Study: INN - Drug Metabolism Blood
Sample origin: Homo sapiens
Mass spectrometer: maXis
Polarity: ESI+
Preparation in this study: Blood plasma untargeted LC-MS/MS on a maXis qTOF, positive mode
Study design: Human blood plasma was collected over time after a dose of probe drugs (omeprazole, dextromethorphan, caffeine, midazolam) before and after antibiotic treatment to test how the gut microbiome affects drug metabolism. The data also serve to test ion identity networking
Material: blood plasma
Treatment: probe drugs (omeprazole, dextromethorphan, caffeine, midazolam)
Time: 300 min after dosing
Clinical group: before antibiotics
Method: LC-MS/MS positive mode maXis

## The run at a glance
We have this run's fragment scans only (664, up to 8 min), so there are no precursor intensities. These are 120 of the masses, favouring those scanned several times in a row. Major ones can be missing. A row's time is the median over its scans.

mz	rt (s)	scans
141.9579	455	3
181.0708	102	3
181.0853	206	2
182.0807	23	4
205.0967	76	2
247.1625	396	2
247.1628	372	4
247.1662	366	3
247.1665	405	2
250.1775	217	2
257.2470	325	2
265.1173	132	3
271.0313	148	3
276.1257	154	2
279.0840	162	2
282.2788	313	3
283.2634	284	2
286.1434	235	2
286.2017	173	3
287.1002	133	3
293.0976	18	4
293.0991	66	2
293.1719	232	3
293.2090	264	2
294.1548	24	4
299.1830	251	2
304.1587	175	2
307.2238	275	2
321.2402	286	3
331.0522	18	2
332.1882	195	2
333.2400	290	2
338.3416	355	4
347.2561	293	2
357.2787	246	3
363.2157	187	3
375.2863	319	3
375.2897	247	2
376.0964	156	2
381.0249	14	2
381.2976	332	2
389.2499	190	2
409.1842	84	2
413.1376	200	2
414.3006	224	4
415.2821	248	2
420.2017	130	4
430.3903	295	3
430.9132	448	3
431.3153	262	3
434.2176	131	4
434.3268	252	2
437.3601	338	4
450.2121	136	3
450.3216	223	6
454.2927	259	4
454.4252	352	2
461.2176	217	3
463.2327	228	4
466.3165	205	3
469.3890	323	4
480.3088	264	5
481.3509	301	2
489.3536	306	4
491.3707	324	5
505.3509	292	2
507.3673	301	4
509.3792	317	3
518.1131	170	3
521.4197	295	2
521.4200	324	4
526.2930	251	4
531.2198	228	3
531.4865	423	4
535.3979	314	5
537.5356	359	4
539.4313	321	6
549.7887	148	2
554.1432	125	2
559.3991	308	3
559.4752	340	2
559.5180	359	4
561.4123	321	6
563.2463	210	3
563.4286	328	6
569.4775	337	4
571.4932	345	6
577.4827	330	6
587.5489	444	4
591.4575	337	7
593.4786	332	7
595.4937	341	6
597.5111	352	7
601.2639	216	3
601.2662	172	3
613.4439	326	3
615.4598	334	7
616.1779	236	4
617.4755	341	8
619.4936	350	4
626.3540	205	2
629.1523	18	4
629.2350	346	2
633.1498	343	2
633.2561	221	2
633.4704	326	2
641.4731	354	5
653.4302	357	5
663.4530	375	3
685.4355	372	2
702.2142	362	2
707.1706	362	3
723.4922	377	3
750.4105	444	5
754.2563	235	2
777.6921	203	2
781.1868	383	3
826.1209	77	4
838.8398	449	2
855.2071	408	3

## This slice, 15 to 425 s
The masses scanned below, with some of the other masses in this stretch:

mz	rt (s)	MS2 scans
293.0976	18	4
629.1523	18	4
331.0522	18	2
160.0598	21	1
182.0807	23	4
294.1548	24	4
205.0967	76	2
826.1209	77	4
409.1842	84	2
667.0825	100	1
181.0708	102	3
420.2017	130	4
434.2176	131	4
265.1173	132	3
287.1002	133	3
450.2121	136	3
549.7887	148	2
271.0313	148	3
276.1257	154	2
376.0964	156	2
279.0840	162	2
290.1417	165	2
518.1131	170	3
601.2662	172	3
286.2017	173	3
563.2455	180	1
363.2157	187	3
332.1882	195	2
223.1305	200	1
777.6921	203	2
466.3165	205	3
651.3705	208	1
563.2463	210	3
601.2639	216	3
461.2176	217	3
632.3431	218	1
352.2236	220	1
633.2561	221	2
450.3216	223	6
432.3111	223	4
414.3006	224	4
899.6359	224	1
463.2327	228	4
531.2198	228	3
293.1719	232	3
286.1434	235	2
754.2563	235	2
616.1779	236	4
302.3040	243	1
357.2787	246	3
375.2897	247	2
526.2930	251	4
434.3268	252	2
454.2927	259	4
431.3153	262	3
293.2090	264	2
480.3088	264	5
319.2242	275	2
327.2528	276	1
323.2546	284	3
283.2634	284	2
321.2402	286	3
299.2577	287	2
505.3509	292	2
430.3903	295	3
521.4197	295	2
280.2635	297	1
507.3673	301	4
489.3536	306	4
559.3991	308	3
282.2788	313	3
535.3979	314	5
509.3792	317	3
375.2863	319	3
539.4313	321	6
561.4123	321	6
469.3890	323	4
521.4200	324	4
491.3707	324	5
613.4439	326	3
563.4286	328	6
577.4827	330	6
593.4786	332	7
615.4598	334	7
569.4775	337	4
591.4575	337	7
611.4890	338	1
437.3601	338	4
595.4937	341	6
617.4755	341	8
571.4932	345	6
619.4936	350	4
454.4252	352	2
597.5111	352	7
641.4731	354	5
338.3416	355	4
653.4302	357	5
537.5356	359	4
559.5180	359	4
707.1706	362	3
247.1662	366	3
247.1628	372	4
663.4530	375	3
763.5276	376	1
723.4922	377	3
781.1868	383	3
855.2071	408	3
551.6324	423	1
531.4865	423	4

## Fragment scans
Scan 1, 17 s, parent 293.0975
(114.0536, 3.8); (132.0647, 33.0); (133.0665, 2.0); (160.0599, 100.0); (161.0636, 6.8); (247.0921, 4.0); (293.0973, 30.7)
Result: Neutral formula C10H16N2O8 ([M+H]+); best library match EDTA, SMILES O=C(O)CN(CCN(CC(=O)O)CC(=O)O)CC(=O)O. Class: Organic acids and derivatives > Carboxylic acids and derivatives.
Peak formulas, by exact mass: 293.0973 C10H17N2O8+ (precursor) | 247.0921 C9H15N2O6+ | 160.0599 C6H10NO4+ | 132.0647 C5H10NO3+ | 114.0536 C5H8NO2+

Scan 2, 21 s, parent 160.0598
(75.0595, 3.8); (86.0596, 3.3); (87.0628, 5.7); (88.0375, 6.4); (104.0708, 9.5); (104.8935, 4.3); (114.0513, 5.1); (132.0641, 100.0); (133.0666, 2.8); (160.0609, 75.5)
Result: Ion formula C6H10NO4+; adduct and structure open. Possibly formed in the source. Confidence 0.96.
Peak formulas, by exact mass: 160.0609 C6H10NO4+ (precursor) | 132.0641 C5H10NO3+ | 104.0708 C4H10NO2+

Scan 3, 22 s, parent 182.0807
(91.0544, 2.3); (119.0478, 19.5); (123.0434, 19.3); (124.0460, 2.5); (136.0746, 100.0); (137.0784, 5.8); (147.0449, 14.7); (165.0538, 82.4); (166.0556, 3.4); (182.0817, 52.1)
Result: Tyrosine, C9H11NO3, [M+H]+, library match (level 2). SMILES C(c1ccc(O)cc1)C(N)C(=O)O. Class: Carboxylic acids and derivatives.
Peak formulas, by exact mass: 182.0817 C9H12NO3+ (precursor) | 165.0538 C9H9O3+ | 136.0746 C8H10NO+ | 123.0434 C7H7O2+ | 119.0478 C8H7O+

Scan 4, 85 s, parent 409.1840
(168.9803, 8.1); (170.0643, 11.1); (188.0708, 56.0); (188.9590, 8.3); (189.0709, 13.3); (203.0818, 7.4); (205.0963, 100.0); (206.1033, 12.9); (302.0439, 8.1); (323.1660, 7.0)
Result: Tentative composition C22H25N4O4+. A better scan would help confirm this. Confidence 0.70.
Peak formulas, by exact mass: 206.1033 C11H14N2O2+• | 205.0963 C11H13N2O2+

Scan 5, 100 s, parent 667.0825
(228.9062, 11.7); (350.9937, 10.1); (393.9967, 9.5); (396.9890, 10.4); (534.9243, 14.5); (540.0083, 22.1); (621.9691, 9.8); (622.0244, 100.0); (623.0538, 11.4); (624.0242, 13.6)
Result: Tentative composition C26H24BrN10O5S+. Confidence 0.55.
Peak formulas, by exact mass: 624.0242 C23H17BrN10O5S+• | 623.0538 C24H20BrN10O4S+ | 622.0244 C24H17BrN9O5S+

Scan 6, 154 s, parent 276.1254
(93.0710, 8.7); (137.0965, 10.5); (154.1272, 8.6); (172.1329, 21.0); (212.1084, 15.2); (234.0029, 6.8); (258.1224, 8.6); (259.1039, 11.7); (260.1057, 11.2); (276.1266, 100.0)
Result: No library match. Formula: undetermined. Precursor loses CH2O2 + H2O to 212.1084. Fragments with one fitting formula: 172.1329 C9H18NO2+.

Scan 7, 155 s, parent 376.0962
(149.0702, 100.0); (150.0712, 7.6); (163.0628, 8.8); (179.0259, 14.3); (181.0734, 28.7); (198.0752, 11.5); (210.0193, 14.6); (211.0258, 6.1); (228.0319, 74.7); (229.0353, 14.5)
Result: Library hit: COc1ccc2[nH]c(S(=O)Cc3ncc(C(=O)O)c(OC)c3C)nc2c1; C17H17N3O5S; [M+H]+.
Peak formulas, by exact mass: 228.0319 C9H10NO4S+ | 198.0752 C9H12NO4+ | 181.0734 C9H11NO3+• | 179.0259 C8H7N2OS+ | 149.0702 C8H9N2O+

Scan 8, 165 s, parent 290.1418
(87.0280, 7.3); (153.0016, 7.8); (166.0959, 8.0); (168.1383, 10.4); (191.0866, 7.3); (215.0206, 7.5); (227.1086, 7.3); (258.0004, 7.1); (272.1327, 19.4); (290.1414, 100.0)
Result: Tentative composition C13H24NO4S+. The call may need more than this one scan.

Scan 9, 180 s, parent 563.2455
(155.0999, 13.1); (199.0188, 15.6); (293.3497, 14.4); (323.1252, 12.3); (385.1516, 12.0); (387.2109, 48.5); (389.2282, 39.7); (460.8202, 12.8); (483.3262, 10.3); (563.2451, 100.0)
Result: Ion formula C27H40NaO11+; adduct and structure open.

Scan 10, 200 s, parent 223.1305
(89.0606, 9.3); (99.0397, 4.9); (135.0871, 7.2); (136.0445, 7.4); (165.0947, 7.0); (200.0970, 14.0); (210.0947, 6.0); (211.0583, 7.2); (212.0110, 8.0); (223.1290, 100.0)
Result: Tentative composition C11H20NaO3+. Another ion of the same compound would help confirm this.

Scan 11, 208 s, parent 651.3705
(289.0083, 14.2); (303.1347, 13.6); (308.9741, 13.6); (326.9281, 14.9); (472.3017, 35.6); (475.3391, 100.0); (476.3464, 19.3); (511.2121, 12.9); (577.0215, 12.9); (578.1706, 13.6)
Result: Tentative composition C33H56NaO11+. Confidence 0.55. Likely class: Steroids and steroid derivatives.
Peak formulas, by exact mass: 511.2121 C23H36NaO11+ | 472.3017 C25H44O8+•

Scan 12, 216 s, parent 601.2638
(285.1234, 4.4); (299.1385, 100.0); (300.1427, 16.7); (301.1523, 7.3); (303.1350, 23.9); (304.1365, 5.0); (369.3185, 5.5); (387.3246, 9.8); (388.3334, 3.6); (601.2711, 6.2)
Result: Likely formula C33H36N4O7 ([M+H]+, ion C33H37N4O7+). Confidence 0.92. Likely class: Tetrapyrroles and derivatives.
Peak formulas, by exact mass: 301.1523 C17H21N2O3+ | 299.1385 C17H19N2O3+ | 285.1234 C16H17N2O3+

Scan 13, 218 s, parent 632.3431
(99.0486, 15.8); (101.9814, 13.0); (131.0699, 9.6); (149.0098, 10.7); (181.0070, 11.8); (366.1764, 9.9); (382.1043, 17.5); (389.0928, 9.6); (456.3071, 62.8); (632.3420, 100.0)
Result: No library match. Formula: undetermined. Precursor loses C6H8O6 to 456.3071. Fragments with one fitting formula: 131.0699 C6H11O3+.

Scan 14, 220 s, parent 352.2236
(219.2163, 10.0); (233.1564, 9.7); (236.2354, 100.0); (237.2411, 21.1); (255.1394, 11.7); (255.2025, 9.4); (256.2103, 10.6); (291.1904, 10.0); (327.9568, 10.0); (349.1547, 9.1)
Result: Tentative composition C16H35NO5P+.

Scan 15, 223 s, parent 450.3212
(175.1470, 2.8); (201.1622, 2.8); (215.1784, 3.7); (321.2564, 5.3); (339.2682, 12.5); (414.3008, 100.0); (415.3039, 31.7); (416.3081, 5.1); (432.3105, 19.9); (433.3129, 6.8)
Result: C26H43NO5, seen as [M+H]+. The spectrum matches Glycoursodeoxycholic acid, N(CC(=O)O)C(=O)CCC(C)C1CCC2C3C(O)CC4CC(O)CCC4(C)C3CCC12C (MSI level 2). Could also be Glycohyodeoxycholic acid (CC(CCC(=O)NCC(=O)O)C1CCC2C3CC(O)C4CC(O)CCC4(C)C3CCC12C). Belongs to Lipids and lipid-like molecules / Steroids and steroid derivatives.
Peak formulas, by exact mass: 432.3105 C26H42NO4+ | 339.2682 C24H35O+ | 321.2564 C24H33+ | 215.1784 C16H23+ | 201.1622 C15H21+

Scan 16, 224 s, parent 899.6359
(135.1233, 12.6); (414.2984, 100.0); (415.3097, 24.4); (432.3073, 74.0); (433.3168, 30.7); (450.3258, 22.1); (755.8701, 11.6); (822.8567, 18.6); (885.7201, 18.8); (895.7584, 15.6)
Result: Appears at about the same time as scan 15, and together they fit one molecule, C26H43NO5, as [M+H]+ there and [2M+H]+ here. The ion is then C52H87N2O10+.
Peak formulas, by exact mass: 432.3073 C26H42NO4+ | 415.3097 C29H39N2+ | 414.2984 C26H40NO3+

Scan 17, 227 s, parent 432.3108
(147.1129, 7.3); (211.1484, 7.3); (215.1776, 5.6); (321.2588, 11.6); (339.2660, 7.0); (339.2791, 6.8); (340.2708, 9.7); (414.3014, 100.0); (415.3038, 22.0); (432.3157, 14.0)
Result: Appears at about the same time as scan 15, and together they fit one molecule, C26H43NO5, as [M+H]+ there and [M+H-H2O]+ here. That would make the ion C26H42NO4+.

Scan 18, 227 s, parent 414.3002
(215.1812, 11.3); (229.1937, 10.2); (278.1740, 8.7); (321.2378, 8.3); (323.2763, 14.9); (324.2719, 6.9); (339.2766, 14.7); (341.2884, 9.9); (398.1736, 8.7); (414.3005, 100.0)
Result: Tentative composition C26H40NO3+.

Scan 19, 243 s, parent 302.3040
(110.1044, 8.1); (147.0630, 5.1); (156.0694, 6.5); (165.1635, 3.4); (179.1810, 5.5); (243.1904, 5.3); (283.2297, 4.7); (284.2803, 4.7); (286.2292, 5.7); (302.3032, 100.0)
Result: Tentative composition C18H40NO2+. A better scan would help confirm this.

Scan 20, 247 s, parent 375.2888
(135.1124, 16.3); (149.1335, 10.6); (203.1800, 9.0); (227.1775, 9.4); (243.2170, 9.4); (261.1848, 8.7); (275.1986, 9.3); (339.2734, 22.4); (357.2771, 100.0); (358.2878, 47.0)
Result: Ion formula C24H39O3+; adduct and structure open. Confidence 1.00. Likely class: Steroids and steroid derivatives.
Peak formulas, by exact mass: 357.2771 C24H37O2+ | 275.1986 C18H27O2+ | 261.1848 C17H25O2+ | 227.1775 C17H23+

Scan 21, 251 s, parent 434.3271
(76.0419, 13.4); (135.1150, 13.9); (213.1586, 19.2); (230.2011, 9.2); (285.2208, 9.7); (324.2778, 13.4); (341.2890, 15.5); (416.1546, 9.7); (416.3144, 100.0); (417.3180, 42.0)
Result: Ion formula C26H44NO4+; adduct and structure open. Confidence 0.99. Likely class: Steroids and steroid derivatives.
Peak formulas, by exact mass: 416.3144 C26H42NO3+ | 324.2778 C24H36+• | 285.2208 C20H29O+
Ranked candidates for C26H43NO4 [M+H]+: Glycolithocholic acid, CC(CCC(=O)NCC(=O)O)C1CCC2C3CCC4CC(O)CCC4(C)C3CCC12C, p=26% | none of these, p=74%

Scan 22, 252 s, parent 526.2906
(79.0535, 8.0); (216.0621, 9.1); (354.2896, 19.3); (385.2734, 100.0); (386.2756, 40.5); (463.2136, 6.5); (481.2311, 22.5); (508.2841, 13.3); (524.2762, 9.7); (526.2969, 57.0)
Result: Lipid: LPE 22:6 (C27H44NO7P, [M+H]+).
Peak formulas, by exact mass: 481.2311 C25H38O7P+ | 385.2734 C25H37O3+ | 216.0621 C5H15NO6P+ | 79.0535 C6H7+

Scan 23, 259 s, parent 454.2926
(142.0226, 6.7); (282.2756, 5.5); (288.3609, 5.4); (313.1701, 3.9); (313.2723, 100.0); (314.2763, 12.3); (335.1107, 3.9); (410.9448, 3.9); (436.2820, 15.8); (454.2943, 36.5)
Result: Lipid: LPE 16:0 (C21H44NO7P, [M+H]+).
Peak formulas, by exact mass: 454.2943 C21H45NO7P+ (precursor) | 436.2820 C21H43NO6P+ | 313.2723 C19H37O3+

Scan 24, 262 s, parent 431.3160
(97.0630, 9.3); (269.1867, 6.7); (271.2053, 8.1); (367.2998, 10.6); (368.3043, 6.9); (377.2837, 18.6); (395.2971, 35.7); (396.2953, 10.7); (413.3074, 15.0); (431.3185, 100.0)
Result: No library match. Formula: undetermined. Precursor loses 3 H2O to 377.2837, CH2O2 + H2O to 367.2998.

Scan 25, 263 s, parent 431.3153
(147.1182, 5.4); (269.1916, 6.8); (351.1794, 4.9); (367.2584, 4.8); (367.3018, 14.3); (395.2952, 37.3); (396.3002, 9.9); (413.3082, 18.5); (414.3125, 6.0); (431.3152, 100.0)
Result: Ion formula C27H43O4+; adduct and structure open.

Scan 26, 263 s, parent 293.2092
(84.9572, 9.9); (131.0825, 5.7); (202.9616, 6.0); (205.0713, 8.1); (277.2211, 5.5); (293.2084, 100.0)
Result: Tentative composition C16H30NaO3+. Another ion of the same compound would help confirm this.

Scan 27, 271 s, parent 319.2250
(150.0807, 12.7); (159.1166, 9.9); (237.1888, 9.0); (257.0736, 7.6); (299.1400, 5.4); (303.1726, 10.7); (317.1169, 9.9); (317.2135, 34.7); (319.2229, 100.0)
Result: Tentative composition C20H31O3+. A better scan would help confirm this.

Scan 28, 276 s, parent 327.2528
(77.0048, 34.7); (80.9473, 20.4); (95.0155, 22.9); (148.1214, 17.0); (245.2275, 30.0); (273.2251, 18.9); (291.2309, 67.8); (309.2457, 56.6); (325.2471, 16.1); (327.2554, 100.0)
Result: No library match. Formula: undetermined. Precursor loses 2 H2O to 291.2309.

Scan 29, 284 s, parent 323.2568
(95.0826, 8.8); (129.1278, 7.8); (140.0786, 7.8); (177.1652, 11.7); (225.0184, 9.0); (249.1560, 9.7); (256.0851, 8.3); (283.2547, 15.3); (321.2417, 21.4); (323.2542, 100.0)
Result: Tentative composition C20H35O3+. The call may need more than this one scan.

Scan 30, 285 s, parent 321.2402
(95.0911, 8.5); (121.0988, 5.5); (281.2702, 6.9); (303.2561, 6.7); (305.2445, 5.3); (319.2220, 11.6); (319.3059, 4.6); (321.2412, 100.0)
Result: Tentative composition C20H33O3+. A better scan would help confirm this.

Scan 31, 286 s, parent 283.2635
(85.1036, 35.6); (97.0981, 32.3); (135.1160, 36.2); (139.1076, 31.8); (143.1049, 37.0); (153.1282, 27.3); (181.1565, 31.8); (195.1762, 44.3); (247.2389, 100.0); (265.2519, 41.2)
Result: Ion formula C18H35O2+; adduct and structure open.

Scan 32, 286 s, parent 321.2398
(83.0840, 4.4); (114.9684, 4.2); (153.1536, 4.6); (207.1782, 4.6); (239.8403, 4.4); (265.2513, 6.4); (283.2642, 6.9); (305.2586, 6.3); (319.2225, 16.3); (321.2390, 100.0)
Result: Tentative composition C20H33O3+. A better scan would help confirm this.

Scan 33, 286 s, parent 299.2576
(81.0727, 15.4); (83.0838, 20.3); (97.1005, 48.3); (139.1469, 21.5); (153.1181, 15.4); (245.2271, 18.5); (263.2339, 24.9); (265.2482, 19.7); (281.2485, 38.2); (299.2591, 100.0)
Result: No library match. Formula: undetermined. Fragments with one fitting formula: 139.1469 C10H19+, 97.1005 C7H13+.

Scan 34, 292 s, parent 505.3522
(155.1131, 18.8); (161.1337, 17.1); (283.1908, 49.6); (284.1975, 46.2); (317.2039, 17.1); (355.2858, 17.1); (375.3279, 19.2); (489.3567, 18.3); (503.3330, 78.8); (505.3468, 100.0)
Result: Tentative composition C28H50NaO6+. A better scan would help confirm this.

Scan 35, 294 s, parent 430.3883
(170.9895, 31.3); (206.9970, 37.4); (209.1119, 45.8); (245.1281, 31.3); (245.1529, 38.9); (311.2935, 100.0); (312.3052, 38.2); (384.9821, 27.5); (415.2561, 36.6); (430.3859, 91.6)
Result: Tentative composition C25H52NO4+.

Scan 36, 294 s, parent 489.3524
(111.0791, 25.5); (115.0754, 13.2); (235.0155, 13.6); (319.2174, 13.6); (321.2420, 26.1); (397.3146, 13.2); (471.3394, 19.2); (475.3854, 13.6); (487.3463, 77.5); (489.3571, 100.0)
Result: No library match. Formula: undetermined. Precursor loses H2O to 471.3394. Fragments with one fitting formula: 115.0754 C6H11O2+.

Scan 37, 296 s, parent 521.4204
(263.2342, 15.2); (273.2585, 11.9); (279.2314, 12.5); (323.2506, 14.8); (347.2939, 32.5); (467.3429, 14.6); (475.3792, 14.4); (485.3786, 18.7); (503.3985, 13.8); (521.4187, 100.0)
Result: Tentative composition C32H57O5+.

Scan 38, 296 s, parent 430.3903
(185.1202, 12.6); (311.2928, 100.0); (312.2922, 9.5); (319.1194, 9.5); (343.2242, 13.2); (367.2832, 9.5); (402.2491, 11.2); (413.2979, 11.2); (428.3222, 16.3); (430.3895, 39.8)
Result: Tentative composition C25H52NO4+. A better scan would help confirm this. Confidence 0.79.
Peak formulas, by exact mass: 430.3895 C25H52NO4+ (precursor) | 311.2928 C20H39O2+

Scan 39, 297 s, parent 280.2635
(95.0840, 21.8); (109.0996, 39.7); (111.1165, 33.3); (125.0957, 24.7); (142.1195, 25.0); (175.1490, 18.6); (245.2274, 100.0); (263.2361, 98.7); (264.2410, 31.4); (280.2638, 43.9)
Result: Tentative composition C18H34NO+.

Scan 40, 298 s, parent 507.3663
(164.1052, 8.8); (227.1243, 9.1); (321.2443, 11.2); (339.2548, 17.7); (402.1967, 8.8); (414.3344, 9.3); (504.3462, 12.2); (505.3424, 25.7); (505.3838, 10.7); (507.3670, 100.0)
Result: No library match. Formula: undetermined.

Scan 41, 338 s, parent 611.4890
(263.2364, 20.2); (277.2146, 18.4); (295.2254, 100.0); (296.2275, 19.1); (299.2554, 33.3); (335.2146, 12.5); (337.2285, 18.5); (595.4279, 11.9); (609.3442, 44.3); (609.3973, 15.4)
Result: Tentative composition C36H67O7+. Confidence 0.74.
Peak formulas, by exact mass: 299.2554 C18H35O3+ | 295.2254 C18H31O3+ | 277.2146 C18H29O2+ | 263.2364 C18H31O+

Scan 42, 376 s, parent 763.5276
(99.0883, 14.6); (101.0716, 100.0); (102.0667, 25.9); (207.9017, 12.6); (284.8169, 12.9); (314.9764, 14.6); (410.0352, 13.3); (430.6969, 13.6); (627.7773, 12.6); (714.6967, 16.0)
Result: Tentative composition C42H77NaO8P+. Another ion of the same compound would help confirm this. Some main peaks are unassigned, so the spectrum may be mixed.

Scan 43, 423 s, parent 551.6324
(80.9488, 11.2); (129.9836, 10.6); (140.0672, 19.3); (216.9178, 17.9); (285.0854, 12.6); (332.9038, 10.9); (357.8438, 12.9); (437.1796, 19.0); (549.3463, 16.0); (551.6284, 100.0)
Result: Likely inorganic or metal-containing ion. Confidence 0.65.

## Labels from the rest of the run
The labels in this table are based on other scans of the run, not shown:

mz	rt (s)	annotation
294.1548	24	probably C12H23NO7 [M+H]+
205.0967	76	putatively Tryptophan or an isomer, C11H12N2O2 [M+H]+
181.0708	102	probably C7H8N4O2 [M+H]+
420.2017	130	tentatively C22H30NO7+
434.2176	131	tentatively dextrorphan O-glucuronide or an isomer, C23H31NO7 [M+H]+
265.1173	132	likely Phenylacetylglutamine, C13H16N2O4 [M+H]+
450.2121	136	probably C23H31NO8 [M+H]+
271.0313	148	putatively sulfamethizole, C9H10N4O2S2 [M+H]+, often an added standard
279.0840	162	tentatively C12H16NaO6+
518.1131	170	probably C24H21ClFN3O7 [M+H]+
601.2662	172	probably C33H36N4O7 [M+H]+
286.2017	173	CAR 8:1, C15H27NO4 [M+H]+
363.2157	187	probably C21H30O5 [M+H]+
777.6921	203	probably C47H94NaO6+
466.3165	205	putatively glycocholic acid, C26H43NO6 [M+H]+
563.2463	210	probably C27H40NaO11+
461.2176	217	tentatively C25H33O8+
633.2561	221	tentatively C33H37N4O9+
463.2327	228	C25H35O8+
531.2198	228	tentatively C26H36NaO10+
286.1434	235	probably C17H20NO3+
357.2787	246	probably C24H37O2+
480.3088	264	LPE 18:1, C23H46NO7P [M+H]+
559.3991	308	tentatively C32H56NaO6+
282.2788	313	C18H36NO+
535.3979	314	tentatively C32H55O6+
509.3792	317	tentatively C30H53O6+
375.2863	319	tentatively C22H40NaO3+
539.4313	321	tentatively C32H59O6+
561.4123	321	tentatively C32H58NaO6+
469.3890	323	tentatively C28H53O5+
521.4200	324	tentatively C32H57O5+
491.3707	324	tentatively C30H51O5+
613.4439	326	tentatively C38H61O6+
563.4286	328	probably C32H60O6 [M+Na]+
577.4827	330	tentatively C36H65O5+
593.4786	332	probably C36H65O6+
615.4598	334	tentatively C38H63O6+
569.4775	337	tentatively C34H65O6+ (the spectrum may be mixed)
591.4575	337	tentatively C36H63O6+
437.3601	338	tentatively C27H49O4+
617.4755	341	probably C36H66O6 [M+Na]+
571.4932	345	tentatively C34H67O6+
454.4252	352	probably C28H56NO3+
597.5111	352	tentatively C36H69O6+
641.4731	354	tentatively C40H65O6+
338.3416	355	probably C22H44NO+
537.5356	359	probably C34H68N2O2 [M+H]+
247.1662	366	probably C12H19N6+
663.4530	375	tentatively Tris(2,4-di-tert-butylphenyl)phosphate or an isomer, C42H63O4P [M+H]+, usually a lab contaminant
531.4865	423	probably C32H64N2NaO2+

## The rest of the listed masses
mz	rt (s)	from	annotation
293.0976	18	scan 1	putatively EDTA, C10H16N2O8 [M+H]+, usually a lab contaminant
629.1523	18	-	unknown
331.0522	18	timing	probably [M+K]+ of the molecule that gives 293.0976 (putatively EDTA), usually a lab contaminant
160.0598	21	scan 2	C6H10NO4+
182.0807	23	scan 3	putatively Tyrosine, C9H11NO3 [M+H]+
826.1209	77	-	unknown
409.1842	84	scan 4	tentatively C22H25N4O4+
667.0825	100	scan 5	tentatively C26H24BrN10O5S+
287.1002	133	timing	probably [M+Na]+ of the molecule that gives 265.1173 (likely Phenylacetylglutamine)
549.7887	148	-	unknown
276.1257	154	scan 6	unknown
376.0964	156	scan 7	putatively COc1ccc2[nH]c(S(=O)Cc3ncc(C(=O)O)c(OC)c3C)nc2c1, C17H17N3O5S [M+H]+
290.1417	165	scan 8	tentatively C13H24NO4S+
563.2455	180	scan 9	probably C27H40NaO11+
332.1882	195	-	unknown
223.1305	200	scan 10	tentatively C11H20NaO3+
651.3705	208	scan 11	tentatively C33H56NaO11+
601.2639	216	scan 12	probably C33H36N4O7 [M+H]+
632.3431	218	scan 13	unknown
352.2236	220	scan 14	tentatively C16H35NO5P+
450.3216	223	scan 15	putatively Glycoursodeoxycholic acid or an isomer, C26H43NO5 [M+H]+
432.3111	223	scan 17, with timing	probably [M+H-H2O]+ of the molecule that gives 450.3216 (putatively Glycoursodeoxycholic acid or an isomer)
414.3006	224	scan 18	tentatively C26H40NO3+
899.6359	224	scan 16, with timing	probably [2M+H]+ of the molecule that gives 450.3216 (putatively Glycoursodeoxycholic acid or an isomer)
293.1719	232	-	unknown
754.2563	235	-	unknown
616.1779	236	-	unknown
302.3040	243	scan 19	tentatively C18H40NO2+
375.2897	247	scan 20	C24H39O3+
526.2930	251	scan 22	LPE 22:6, C27H44NO7P [M+H]+
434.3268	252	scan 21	C26H44NO4+
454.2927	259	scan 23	LPE 16:0, C21H44NO7P [M+H]+
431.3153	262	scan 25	probably C27H43O4+
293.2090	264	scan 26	tentatively C16H30NaO3+
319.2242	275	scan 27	tentatively C20H31O3+
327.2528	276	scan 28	unknown
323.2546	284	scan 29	tentatively C20H35O3+
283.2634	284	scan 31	probably C18H35O2+
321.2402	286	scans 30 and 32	tentatively C20H33O3+
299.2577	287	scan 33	unknown
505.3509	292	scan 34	tentatively C28H50NaO6+
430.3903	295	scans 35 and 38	tentatively C25H52NO4+
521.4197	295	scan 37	tentatively C32H57O5+
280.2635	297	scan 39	tentatively C18H34NO+
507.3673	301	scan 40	unknown
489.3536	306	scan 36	unknown
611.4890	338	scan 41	tentatively C36H67O7+
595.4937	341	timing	probably [M+H]+ of the molecule that gives 617.4755 (C36H66O6)
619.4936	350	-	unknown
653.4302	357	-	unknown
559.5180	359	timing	probably [M+Na]+ of the molecule that gives 537.5356 (C34H68N2O2)
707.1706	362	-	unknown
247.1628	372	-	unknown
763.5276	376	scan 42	tentatively C42H77NaO8P+ (the spectrum may be mixed)
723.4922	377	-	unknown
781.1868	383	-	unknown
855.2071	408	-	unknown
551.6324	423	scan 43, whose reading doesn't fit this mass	unknown

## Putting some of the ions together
- At 18 s, 2 masses probably come from one molecule, putatively EDTA (C10H16N2O8), usually a lab contaminant: 293.0976 [M+H]+ and 331.0522 [M+K]+.
- At 132 s, 2 masses probably come from one molecule, likely Phenylacetylglutamine (C13H16N2O4): 265.1173 [M+H]+ and 287.1002 [M+Na]+.
- At 223 s, 3 masses probably come from one molecule, putatively Glycoursodeoxycholic acid or an isomer (C26H43NO5): 450.3216 [M+H]+, 432.3111 [M+H-H2O]+ and 899.6359 [2M+H]+.
- At 341 s, 2 masses probably come from one molecule, C36H66O6: 617.4755 [M+Na]+ and 595.4937 [M+H]+.
- At 359 s, 2 masses probably come from one molecule, C34H68N2O2: 537.5356 [M+H]+ and 559.5180 [M+Na]+.